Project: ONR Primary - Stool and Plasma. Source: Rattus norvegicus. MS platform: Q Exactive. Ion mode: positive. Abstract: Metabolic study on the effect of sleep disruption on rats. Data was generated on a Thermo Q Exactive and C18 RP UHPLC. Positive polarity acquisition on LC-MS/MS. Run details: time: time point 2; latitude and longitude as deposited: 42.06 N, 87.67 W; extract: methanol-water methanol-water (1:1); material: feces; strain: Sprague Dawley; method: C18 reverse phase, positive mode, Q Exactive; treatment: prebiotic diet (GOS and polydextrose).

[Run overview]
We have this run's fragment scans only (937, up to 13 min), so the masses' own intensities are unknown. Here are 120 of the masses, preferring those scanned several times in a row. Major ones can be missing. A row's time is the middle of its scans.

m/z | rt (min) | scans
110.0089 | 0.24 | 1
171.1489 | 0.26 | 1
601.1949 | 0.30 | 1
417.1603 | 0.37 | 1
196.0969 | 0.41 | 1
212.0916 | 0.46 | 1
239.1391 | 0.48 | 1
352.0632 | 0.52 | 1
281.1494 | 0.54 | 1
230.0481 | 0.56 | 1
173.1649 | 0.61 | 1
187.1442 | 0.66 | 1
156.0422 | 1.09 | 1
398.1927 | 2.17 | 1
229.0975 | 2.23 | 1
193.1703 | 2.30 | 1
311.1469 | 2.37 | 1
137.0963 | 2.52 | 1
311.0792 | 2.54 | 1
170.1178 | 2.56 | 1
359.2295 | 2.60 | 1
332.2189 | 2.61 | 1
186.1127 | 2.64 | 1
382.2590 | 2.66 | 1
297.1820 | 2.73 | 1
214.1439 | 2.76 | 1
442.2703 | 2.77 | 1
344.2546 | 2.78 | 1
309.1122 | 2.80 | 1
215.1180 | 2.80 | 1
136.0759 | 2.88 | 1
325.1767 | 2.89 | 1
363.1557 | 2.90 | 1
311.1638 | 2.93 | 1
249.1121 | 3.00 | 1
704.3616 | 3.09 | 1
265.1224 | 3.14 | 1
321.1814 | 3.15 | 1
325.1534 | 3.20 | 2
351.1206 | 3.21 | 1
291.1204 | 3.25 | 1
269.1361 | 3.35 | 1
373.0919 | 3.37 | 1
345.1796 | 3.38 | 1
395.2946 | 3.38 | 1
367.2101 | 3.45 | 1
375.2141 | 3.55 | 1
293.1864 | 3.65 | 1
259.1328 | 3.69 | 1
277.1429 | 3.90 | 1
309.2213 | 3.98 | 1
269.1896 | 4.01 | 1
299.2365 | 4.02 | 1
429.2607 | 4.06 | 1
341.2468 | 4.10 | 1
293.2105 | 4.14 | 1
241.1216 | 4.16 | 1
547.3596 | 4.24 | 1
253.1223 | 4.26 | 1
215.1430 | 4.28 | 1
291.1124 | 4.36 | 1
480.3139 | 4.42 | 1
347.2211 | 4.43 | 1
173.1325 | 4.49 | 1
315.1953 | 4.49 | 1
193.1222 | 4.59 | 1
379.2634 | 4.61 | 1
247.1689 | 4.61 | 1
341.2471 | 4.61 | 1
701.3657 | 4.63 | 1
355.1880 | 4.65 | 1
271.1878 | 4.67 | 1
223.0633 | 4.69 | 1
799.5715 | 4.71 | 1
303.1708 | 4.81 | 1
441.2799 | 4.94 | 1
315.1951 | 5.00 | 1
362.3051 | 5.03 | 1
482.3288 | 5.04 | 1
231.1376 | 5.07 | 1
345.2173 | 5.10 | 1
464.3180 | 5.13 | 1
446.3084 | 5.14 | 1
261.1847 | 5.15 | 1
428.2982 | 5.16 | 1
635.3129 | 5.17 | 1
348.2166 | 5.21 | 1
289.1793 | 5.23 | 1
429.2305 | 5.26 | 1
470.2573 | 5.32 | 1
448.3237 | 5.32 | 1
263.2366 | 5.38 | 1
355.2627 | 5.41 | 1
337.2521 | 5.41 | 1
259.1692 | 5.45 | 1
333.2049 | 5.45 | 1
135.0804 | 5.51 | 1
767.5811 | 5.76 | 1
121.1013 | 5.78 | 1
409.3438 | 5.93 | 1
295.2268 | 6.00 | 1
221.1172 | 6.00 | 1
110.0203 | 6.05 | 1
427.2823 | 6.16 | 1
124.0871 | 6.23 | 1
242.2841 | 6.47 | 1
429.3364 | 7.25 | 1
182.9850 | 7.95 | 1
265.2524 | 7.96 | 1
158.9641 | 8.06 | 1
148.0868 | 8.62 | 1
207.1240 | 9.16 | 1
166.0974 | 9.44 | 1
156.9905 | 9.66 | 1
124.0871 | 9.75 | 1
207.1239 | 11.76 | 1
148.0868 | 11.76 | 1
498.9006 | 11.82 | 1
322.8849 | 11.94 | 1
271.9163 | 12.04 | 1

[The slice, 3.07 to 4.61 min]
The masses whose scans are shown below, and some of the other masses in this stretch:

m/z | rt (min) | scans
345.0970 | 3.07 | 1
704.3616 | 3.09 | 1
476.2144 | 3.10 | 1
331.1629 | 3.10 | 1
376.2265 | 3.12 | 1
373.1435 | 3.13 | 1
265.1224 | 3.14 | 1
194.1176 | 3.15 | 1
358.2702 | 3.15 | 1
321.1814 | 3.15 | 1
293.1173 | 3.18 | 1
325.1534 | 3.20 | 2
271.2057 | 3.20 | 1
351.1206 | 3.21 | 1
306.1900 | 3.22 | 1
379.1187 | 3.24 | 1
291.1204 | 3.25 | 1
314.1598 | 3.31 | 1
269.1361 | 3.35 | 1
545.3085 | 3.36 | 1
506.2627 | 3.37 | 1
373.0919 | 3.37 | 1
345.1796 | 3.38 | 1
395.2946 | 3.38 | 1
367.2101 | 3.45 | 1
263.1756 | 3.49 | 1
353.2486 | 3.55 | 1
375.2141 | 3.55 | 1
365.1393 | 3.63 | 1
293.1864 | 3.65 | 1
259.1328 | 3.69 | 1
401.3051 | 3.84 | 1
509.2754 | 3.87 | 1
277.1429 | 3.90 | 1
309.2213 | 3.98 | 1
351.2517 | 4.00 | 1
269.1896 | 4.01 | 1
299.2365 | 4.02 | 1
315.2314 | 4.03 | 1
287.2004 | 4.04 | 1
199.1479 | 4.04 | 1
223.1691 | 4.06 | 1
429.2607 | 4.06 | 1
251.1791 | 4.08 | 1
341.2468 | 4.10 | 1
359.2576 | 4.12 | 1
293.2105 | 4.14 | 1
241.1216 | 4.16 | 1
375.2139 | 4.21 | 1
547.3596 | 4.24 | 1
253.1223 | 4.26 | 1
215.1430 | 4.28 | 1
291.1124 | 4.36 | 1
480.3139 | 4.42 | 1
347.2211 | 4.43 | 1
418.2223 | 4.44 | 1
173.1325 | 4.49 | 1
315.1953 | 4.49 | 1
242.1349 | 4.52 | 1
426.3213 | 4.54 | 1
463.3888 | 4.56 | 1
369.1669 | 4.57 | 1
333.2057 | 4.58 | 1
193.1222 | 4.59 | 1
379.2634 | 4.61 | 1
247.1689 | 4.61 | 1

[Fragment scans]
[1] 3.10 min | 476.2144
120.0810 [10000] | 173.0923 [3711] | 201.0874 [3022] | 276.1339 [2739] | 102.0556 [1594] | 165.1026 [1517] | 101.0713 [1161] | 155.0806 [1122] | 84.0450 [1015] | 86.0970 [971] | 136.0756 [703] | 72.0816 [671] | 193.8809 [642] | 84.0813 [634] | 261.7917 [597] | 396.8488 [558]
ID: Ranked ion formulas (unconfirmed): C22H30N5O7+ 0.08. Low-mass fragments fit 173.0923 C7H13N2O3+, 165.1026 C9H13N2O+, 136.0756 C8H10NO+, 120.0810 C8H10N+, 102.0556 C4H8NO2+, 101.0713 C4H9N2O+, 86.0970 C5H12N+, 84.0813 C5H10N+, 84.0450 C4H6NO+. Possible markers: 120.0810 (phenylalanine immonium).

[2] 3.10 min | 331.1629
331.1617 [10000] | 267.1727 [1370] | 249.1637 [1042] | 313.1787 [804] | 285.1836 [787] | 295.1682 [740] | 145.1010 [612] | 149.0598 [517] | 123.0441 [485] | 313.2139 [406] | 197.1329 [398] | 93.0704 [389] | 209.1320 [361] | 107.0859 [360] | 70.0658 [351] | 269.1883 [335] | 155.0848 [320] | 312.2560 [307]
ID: Low-mass fragments fit 145.1010 C11H13+, 123.0441 C7H7O2+, 107.0859 C8H11+, 93.0704 C7H9+.

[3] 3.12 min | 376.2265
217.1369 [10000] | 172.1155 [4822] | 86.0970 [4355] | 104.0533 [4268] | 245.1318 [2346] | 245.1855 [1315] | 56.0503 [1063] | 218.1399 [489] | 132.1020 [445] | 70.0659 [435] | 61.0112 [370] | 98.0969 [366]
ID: Ion C17H34N3O4S+, likely [M+H]+ of C17H33N3O4S; structure open. Estimated probability 0.89. Class: Carboxylic acids and derivatives. This scan alone may not settle the call.
Fragment ions:
- 56.0503 = C3H6N+
- 70.0659 = C4H8N+
- 86.0970 = C5H12N+
- 104.0533 = C4H10NS+
- 132.1020 = C6H14NO2+
- 172.1155 = C9H18NS+
- 217.1369 = C10H21N2OS+
- 245.1318 = C11H21N2O2S+
- 245.1855 = C12H25N2O3+

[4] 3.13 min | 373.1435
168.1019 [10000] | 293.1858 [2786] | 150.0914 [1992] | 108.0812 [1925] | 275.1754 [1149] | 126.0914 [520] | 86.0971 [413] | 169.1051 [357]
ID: Ranked ion formulas (unconfirmed): C16H25N2O6S+ 0.10. Low-mass fragments fit 150.0914 C9H12NO+, 126.0914 C7H12NO+, 108.0812 C7H10N+.

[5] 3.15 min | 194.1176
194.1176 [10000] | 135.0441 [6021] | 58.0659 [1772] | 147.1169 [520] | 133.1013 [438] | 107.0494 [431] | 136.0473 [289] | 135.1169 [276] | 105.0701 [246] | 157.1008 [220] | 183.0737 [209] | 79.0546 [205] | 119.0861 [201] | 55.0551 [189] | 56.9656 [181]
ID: [M]+ of C11H16NO2; best candidate, uncertain: (4-carboxyphenyl)methyl-trimethylazanium, C[N+](C)(C)Cc1ccc(C(=O)O)cc1. Estimated probability 0.55.
Structure candidates for C11H16NO2 [M]+, most likely first:
- 0.55 (4-carboxyphenyl)methyl-trimethylazanium, C[N+](C)(C)Cc1ccc(C(=O)O)cc1
- 0.06 (3-carboxyphenyl)methyl-trimethylazanium, C[N+](C)(C)Cc1cccc(C(=O)O)c1
- 0.39 other
Fragment ions:
- 58.0659 = C3H8N+
- 105.0701 = C8H9+ (loss of C3H7NO2)
- 107.0494 = C7H7O+ (loss of C4H9NO)
- 133.1013 = C10H13+ (loss of CH3NO2)
- 135.0441 = C8H7O2+ (loss of C3H9N)
- 135.1169 = C10H15+ (loss of CHNO2)
- 194.1176 = C11H16NO2+ precursor

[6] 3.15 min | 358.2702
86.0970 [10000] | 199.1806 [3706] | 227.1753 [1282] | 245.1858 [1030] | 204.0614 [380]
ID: Ion C18H36N3O4+, likely [M+H]+ of C18H35N3O4; structure open. Estimated probability 0.99.
Structure candidates for C18H35N3O4 [M+H]+, most likely first:
- 0.15 Leu-leu-leu, CC(C)CC(N)C(=O)NC(CC(C)C)C(=O)NC(CC(C)C)C(=O)O
- 0.04 Ile-Ile-Ile, CCC(C)C(N)C(=O)NC(C(=O)NC(C(=O)O)C(C)CC)C(C)CC
- 0.81 other
Fragment ions:
- 86.0970 = C5H12N+
- 199.1806 = C11H23N2O+
- 227.1753 = C12H23N2O2+
- 245.1858 = C12H25N2O3+

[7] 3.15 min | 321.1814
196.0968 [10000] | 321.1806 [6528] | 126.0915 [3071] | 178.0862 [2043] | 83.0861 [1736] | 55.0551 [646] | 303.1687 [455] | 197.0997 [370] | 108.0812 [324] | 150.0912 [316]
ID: Best ion formula, uncertain: C17H25N2O4+. Estimated probability 0.81.
Fragment ions:
- 55.0551 = C4H7+
- 83.0861 = C6H11+
- 126.0915 = C7H12NO+
- 178.0862 = C10H12NO2+
- 196.0968 = C10H14NO3+
- 321.1806 = C17H25N2O4+ precursor

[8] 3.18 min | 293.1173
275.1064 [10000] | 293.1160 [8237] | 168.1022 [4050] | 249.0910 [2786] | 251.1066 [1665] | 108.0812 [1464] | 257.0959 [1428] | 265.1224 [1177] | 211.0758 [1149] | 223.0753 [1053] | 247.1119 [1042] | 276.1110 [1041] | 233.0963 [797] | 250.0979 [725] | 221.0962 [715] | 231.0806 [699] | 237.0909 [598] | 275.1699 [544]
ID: Ion formula C19H17O3+; adduct and structure open. Estimated probability 1.00.
Fragment ions:
- 211.0758 = C14H11O2+ (loss of C5H6O)
- 221.0962 = C16H13O+ (loss of C3H4O2)
- 223.0753 = C15H11O2+ (loss of C4H6O)
- 231.0806 = C17H11O+ (loss of C2H6O2)
- 233.0963 = C17H13O+ (loss of C2H4O2)
- 237.0909 = C16H13O2+ (loss of C3H4O)
- 247.1119 = C18H15O+ (loss of CH2O2)
- 249.0910 = C17H13O2+ (loss of C2H4O)
- 251.1066 = C17H15O2+ (loss of C2H2O)
- 257.0959 = C19H13O+ (loss of 2 H2O)
- 265.1224 = C18H17O2+ (loss of CO)
- 275.1064 = C19H15O2+ (loss of H2O)
- 293.1160 = C19H17O3+ precursor

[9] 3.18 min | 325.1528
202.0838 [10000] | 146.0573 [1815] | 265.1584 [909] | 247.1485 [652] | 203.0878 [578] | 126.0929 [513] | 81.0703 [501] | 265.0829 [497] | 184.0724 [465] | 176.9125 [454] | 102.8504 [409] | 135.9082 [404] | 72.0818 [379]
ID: Best ion formula, uncertain: C17H22N2NaO3+. This scan alone may not settle the call. Estimated probability 0.89.
Fragment ions:
- 81.0703 = C6H9+
- 146.0573 = C7H9NNaO+
- 202.0838 = C10H13NNaO2+
- 265.0829 = C15H14NaO3+ (loss of C2H8N2)

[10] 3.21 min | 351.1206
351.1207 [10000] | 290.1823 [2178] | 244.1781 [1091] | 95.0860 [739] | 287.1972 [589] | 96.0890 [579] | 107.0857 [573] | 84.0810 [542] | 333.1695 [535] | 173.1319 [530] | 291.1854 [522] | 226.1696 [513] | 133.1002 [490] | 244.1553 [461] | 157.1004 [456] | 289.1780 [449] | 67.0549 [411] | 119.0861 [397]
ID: Low-mass fragments fit 119.0861 C9H11+, 107.0857 C8H11+, 95.0860 C7H11+, 84.0810 C5H10N+. Possible markers: 84.0810 (lysine or pipecolate immonium).

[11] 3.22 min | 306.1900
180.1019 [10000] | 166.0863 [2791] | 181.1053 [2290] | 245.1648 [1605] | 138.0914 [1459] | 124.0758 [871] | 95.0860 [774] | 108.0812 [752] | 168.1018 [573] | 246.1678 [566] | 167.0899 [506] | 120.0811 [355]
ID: Low-mass fragments fit 138.0914 C8H12NO+, 124.0758 C7H10NO+, 108.0812 C7H10N+, 95.0860 C7H11+.

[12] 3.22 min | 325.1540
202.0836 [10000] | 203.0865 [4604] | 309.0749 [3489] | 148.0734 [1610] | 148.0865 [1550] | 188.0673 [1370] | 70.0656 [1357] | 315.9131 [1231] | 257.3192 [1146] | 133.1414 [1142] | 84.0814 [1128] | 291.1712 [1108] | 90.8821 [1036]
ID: Ion formula C19H21N2O3+; adduct and structure open. This scan alone may not settle the call. Much of the strong signal is not assigned to this ion.

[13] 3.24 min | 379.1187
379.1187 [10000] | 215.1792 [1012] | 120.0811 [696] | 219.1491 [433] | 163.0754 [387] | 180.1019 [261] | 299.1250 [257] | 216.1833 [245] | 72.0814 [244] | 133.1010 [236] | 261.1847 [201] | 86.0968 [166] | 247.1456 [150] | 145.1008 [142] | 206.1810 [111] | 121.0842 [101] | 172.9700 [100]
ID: Low-mass fragments fit 145.1008 C11H13+, 133.1010 C10H13+, 120.0811 C8H10N+, 86.0968 C5H12N+, 72.0814 C4H10N+. Possible markers: 120.0811 (phenylalanine immonium), 86.0968 (leucine or isoleucine immonium).

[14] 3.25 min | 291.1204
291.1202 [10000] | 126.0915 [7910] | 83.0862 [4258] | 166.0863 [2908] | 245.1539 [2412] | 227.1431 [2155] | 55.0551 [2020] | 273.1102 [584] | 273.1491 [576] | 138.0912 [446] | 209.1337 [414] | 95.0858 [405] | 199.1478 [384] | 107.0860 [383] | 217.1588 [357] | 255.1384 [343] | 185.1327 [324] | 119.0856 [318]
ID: Best ion formula, uncertain: C14H20NaO5+. This scan alone may not settle the call.

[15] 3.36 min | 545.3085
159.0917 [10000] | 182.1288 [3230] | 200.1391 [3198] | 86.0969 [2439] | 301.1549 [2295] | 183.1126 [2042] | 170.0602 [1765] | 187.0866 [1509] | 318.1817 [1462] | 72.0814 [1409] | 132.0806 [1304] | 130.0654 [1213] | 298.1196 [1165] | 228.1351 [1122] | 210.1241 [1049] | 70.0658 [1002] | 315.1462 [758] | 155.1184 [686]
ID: Ion C27H41N6O6+, likely [M+H]+ of C27H40N6O6; structure open. Estimated probability 0.99. Class: Polypeptides.
Fragment ions:
- 70.0658 = C4H8N+
- 72.0814 = C4H10N+
- 86.0969 = C5H12N+
- 130.0654 = C9H8N+
- 132.0806 = C9H10N+
- 155.1184 = C8H15N2O+
- 159.0917 = C10H11N2+
- 170.0602 = C11H8NO+
- 182.1288 = C9H16N3O+
- 183.1126 = C9H15N2O2+
- 187.0866 = C11H11N2O+
- 200.1391 = C9H18N3O2+
- 210.1241 = C10H16N3O2+
- 228.1351 = C10H18N3O3+
- 298.1196 = C16H16N3O3+
- 301.1549 = C17H21N2O3+
- 315.1462 = C16H19N4O3+
- 318.1817 = C17H24N3O3+

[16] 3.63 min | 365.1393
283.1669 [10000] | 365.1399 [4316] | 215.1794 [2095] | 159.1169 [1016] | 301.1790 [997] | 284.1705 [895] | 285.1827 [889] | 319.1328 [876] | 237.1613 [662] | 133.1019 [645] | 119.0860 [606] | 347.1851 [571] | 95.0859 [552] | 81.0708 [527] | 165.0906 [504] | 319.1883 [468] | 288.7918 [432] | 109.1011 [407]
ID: Ion C17H26NaO5S+, likely [M+Na]+ of C17H26O5S; structure open. Estimated probability 0.95.
Fragment ions:
- 81.0708 = C6H9+
- 95.0859 = C7H11+
- 109.1011 = C8H13+
- 119.0860 = C9H11+
- 133.1019 = C10H13+
- 159.1169 = C12H15+
- 165.0906 = C10H13O2+
- 215.1794 = C16H23+
- 283.1669 = C17H24NaO2+ (loss of H2O3S)
- 285.1827 = C17H26NaO2+ (loss of SO3)
- 365.1399 = C17H26NaO5S+ precursor

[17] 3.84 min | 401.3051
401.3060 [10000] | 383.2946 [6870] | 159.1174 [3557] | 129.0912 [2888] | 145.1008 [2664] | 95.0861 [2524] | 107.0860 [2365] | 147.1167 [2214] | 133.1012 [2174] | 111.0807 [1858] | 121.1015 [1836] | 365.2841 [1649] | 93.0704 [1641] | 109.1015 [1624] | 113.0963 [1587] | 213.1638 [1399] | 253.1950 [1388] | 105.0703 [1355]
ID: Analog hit: 9-acetyl-17-hydroxy-10,14-dimethyl-20-oxahexacyclo[11.9.0.0<2,10>.0<4,9>.0<14, 19>.0<19,21>]docosane | CC(=O)C12CCCCC1CC1C3CC4OC45CC(O)CCC5(C)C3CCC12C | [M+H]+ | delta +14.0157 | +CH2. Ion C26H41O3+, neutral C26H40O3. The formula is firmer than the structure.
Fragment ions:
- 93.0704 = C7H9+
- 95.0861 = C7H11+
- 105.0703 = C8H9+
- 107.0860 = C8H11+
- 109.1015 = C8H13+
- 121.1015 = C9H13+
- 133.1012 = C10H13+
- 145.1008 = C11H13+
- 147.1167 = C11H15+
- 159.1174 = C12H15+
- 213.1638 = C16H21+
- 365.2841 = C26H37O+ (loss of 2 H2O)
- 383.2946 = C26H39O2+ (loss of H2O)
- 401.3060 = C26H41O3+ precursor

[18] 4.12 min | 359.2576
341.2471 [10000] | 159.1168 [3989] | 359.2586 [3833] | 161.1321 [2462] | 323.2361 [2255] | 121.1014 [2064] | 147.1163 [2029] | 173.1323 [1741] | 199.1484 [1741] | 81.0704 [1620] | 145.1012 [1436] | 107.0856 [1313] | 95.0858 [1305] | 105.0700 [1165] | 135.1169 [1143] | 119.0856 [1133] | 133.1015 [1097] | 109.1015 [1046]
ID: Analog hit: Deoxycholic acid | CC(CCC(=O)O)C1CCC2C3CCC4CC(O)CCC4(C)C3CC(O)C12C | [M+H-H2O]+ | delta -16.0313 | -CH4. Ion formula C23H35O3+. The link is tentative.
Fragment ions:
- 81.0704 = C6H9+
- 95.0858 = C7H11+
- 105.0700 = C8H9+
- 107.0856 = C8H11+
- 109.1015 = C8H13+
- 119.0856 = C9H11+
- 121.1014 = C9H13+
- 133.1015 = C10H13+
- 135.1169 = C10H15+
- 145.1012 = C11H13+
- 147.1163 = C11H15+
- 159.1168 = C12H15+
- 161.1321 = C12H17+
- 173.1323 = C13H17+
- 199.1484 = C15H19+
- 323.2361 = C23H31O+ (loss of 2 H2O)
- 341.2471 = C23H33O2+ (loss of H2O)
- 359.2586 = C23H35O3+ precursor

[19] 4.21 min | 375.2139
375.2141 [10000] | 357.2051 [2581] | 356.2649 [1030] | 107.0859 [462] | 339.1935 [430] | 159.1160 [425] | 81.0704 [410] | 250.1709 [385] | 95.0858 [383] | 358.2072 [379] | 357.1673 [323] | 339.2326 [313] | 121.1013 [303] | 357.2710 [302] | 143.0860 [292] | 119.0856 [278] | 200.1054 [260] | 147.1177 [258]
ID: Ion C20H32NaO5+, likely [M+Na]+ of C20H32O5; structure open. Estimated probability 0.94.
Fragment ions:
- 81.0704 = C6H9+
- 95.0858 = C7H11+
- 107.0859 = C8H11+
- 119.0856 = C9H11+
- 121.1013 = C9H13+
- 143.0860 = C11H11+
- 147.1177 = C11H15+
- 250.1709 = C19H22+•
- 357.2051 = C20H30NaO4+ (loss of H2O)
- 375.2141 = C20H32NaO5+ precursor

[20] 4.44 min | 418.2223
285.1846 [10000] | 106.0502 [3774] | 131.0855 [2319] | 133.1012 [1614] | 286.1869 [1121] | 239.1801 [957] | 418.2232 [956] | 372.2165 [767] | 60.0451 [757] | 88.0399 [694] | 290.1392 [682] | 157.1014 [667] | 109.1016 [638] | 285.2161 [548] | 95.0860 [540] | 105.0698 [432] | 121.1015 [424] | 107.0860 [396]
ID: Ion formula C23H32NO6+; adduct and structure open. Estimated probability 0.98. Class: Prenol lipids.
Fragment ions:
- 60.0451 = C2H6NO+
- 88.0399 = C3H6NO2+
- 95.0860 = C7H11+
- 105.0698 = C8H9+
- 106.0502 = C3H8NO3+
- 109.1016 = C8H13+
- 121.1015 = C9H13+
- 131.0855 = C10H11+
- 133.1012 = C10H13+
- 157.1014 = C12H13+
- 239.1801 = C18H23+
- 285.1846 = C19H25O2+
- 290.1392 = C16H20NO4+
- 372.2165 = C22H30NO4+ (loss of CH2O2)
- 418.2232 = C23H32NO6+ precursor

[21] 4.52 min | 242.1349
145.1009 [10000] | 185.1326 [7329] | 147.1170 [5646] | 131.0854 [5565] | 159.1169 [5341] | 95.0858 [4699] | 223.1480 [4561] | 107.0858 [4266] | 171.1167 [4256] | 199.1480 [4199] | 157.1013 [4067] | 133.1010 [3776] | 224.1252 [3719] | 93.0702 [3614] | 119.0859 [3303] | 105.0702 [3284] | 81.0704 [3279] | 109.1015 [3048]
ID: Losses from the precursor: H2O to 224.1252.

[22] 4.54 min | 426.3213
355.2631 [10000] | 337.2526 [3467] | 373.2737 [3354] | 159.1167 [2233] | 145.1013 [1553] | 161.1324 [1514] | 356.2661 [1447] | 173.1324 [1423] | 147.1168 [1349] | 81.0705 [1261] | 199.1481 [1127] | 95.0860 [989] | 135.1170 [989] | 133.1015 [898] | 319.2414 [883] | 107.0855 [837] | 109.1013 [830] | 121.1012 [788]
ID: Likely Muricholic acid, CC(CCC(=O)O)C1CCC2C3C(O)C(O)C4CC(O)CCC4(C)C3CCC12C (C24H40O5, [M+NH4]+). Estimated probability 0.72. Class: Steroids and steroid derivatives.
Structure candidates for C24H40O5 [M+NH4]+, most likely first:
- 0.72 Muricholic acid, CC(CCC(=O)O)C1CCC2C3C(O)C(O)C4CC(O)CCC4(C)C3CCC12C
- 0.05 CC(CCC(=O)O)C1CCC2C3C(O)CC4CC(O)CCC4(C)C3C(O)CC12C
- 0.23 other
Fragment ions:
- 81.0705 = C6H9+
- 95.0860 = C7H11+
- 107.0855 = C8H11+
- 109.1013 = C8H13+
- 121.1012 = C9H13+
- 133.1015 = C10H13+
- 135.1170 = C10H15+
- 145.1013 = C11H13+
- 147.1168 = C11H15+
- 159.1167 = C12H15+
- 161.1324 = C12H17+
- 173.1324 = C13H17+
- 199.1481 = C15H19+
- 337.2526 = C24H33O+
- 355.2631 = C24H35O2+
- 373.2737 = C24H37O3+ (loss of 2 H2O + NH3)

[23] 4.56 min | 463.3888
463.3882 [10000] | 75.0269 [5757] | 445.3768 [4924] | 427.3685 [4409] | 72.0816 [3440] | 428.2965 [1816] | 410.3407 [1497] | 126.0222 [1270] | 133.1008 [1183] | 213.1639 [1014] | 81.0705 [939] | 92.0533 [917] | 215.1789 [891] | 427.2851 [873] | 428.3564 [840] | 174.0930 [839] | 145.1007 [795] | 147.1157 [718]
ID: Ion formula C28H51N2O3+; adduct and structure open. This scan alone may not settle the call.

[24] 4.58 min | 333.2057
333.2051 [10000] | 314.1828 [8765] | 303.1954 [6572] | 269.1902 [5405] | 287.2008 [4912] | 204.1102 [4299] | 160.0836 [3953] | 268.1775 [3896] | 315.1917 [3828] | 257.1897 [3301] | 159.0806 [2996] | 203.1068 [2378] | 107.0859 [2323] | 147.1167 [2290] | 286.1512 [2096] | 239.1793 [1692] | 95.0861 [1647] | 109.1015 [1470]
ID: Ion C20H29O4+, likely [M+H]+ of C20H28O4; structure open. Estimated probability 0.90.
Fragment ions:
- 95.0861 = C7H11+
- 107.0859 = C8H11+
- 109.1015 = C8H13+
- 147.1167 = C11H15+
- 159.0806 = C11H11O+
- 203.1068 = C13H15O2+
- 239.1793 = C18H23+ (loss of C2H6O4)
- 257.1897 = C18H25O+ (loss of C2H4O3)
- 269.1902 = C19H25O+ (loss of CH2O2 + H2O)
- 287.2008 = C19H27O2+ (loss of CH2O2)
- 303.1954 = C19H27O3+ (loss of CH2O)
- 333.2051 = C20H29O4+ precursor

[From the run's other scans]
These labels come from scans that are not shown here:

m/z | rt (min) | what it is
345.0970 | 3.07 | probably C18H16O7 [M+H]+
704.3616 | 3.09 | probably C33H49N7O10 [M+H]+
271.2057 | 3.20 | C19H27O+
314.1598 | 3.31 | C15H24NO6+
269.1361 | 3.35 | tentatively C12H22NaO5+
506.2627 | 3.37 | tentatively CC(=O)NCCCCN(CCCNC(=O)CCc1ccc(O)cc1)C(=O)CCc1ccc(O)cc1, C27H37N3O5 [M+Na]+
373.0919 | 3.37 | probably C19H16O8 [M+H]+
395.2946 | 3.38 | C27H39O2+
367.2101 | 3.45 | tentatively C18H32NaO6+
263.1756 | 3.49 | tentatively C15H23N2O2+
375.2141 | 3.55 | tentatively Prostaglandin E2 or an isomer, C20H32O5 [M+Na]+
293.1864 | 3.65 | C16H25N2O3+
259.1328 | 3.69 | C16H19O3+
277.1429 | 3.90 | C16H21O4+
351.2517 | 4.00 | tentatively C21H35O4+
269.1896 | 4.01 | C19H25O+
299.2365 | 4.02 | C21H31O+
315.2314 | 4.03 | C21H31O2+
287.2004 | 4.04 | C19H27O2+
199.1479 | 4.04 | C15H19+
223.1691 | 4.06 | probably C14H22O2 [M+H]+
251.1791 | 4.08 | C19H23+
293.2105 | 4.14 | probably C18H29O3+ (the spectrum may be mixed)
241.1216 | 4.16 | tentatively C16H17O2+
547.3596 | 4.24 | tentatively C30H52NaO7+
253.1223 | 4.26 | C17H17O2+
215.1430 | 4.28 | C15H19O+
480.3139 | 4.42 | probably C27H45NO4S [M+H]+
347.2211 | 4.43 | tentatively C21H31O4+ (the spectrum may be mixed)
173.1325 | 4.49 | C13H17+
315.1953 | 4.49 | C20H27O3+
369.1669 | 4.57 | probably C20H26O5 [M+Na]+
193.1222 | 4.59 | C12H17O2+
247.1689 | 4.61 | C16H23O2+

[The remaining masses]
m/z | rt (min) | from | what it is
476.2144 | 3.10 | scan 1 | not assigned
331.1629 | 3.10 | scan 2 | not assigned
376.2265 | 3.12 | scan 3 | probably C17H33N3O4S [M+H]+
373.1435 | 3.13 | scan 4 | not assigned
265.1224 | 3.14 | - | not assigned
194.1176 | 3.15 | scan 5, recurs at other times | tentatively (4-carboxyphenyl)methyl-trimethylazanium, C11H16NO2 [M]+, usually a lab contaminant (perhaps background, or a peak's tail)
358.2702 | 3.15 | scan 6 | probably C18H35N3O4 [M+H]+
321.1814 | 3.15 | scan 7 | tentatively C17H25N2O4+
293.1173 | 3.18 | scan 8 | C19H17O3+
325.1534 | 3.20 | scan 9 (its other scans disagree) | tentatively C17H22N2NaO3+
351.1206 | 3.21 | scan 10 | not assigned
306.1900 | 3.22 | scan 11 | not assigned
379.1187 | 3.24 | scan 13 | not assigned
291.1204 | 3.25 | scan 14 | tentatively C14H20NaO5+
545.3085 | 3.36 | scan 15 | probably C27H40N6O6 [M+H]+
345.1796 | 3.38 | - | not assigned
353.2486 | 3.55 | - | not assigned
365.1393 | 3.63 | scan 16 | probably C17H26O5S [M+Na]+
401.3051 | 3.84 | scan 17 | probably C26H40O3 [M+H]+
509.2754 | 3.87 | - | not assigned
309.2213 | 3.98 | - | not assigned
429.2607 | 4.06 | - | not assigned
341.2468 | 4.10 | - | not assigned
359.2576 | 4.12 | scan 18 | C23H35O3+
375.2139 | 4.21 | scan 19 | probably C20H32O5 [M+Na]+
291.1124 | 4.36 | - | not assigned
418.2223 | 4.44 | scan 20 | C23H32NO6+
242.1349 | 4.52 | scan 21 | not assigned
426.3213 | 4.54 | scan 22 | likely Muricholic acid, C24H40O5 [M+NH4]+
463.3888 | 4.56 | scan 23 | probably C28H51N2O3+
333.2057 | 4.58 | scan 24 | probably C20H28O4 [M+H]+
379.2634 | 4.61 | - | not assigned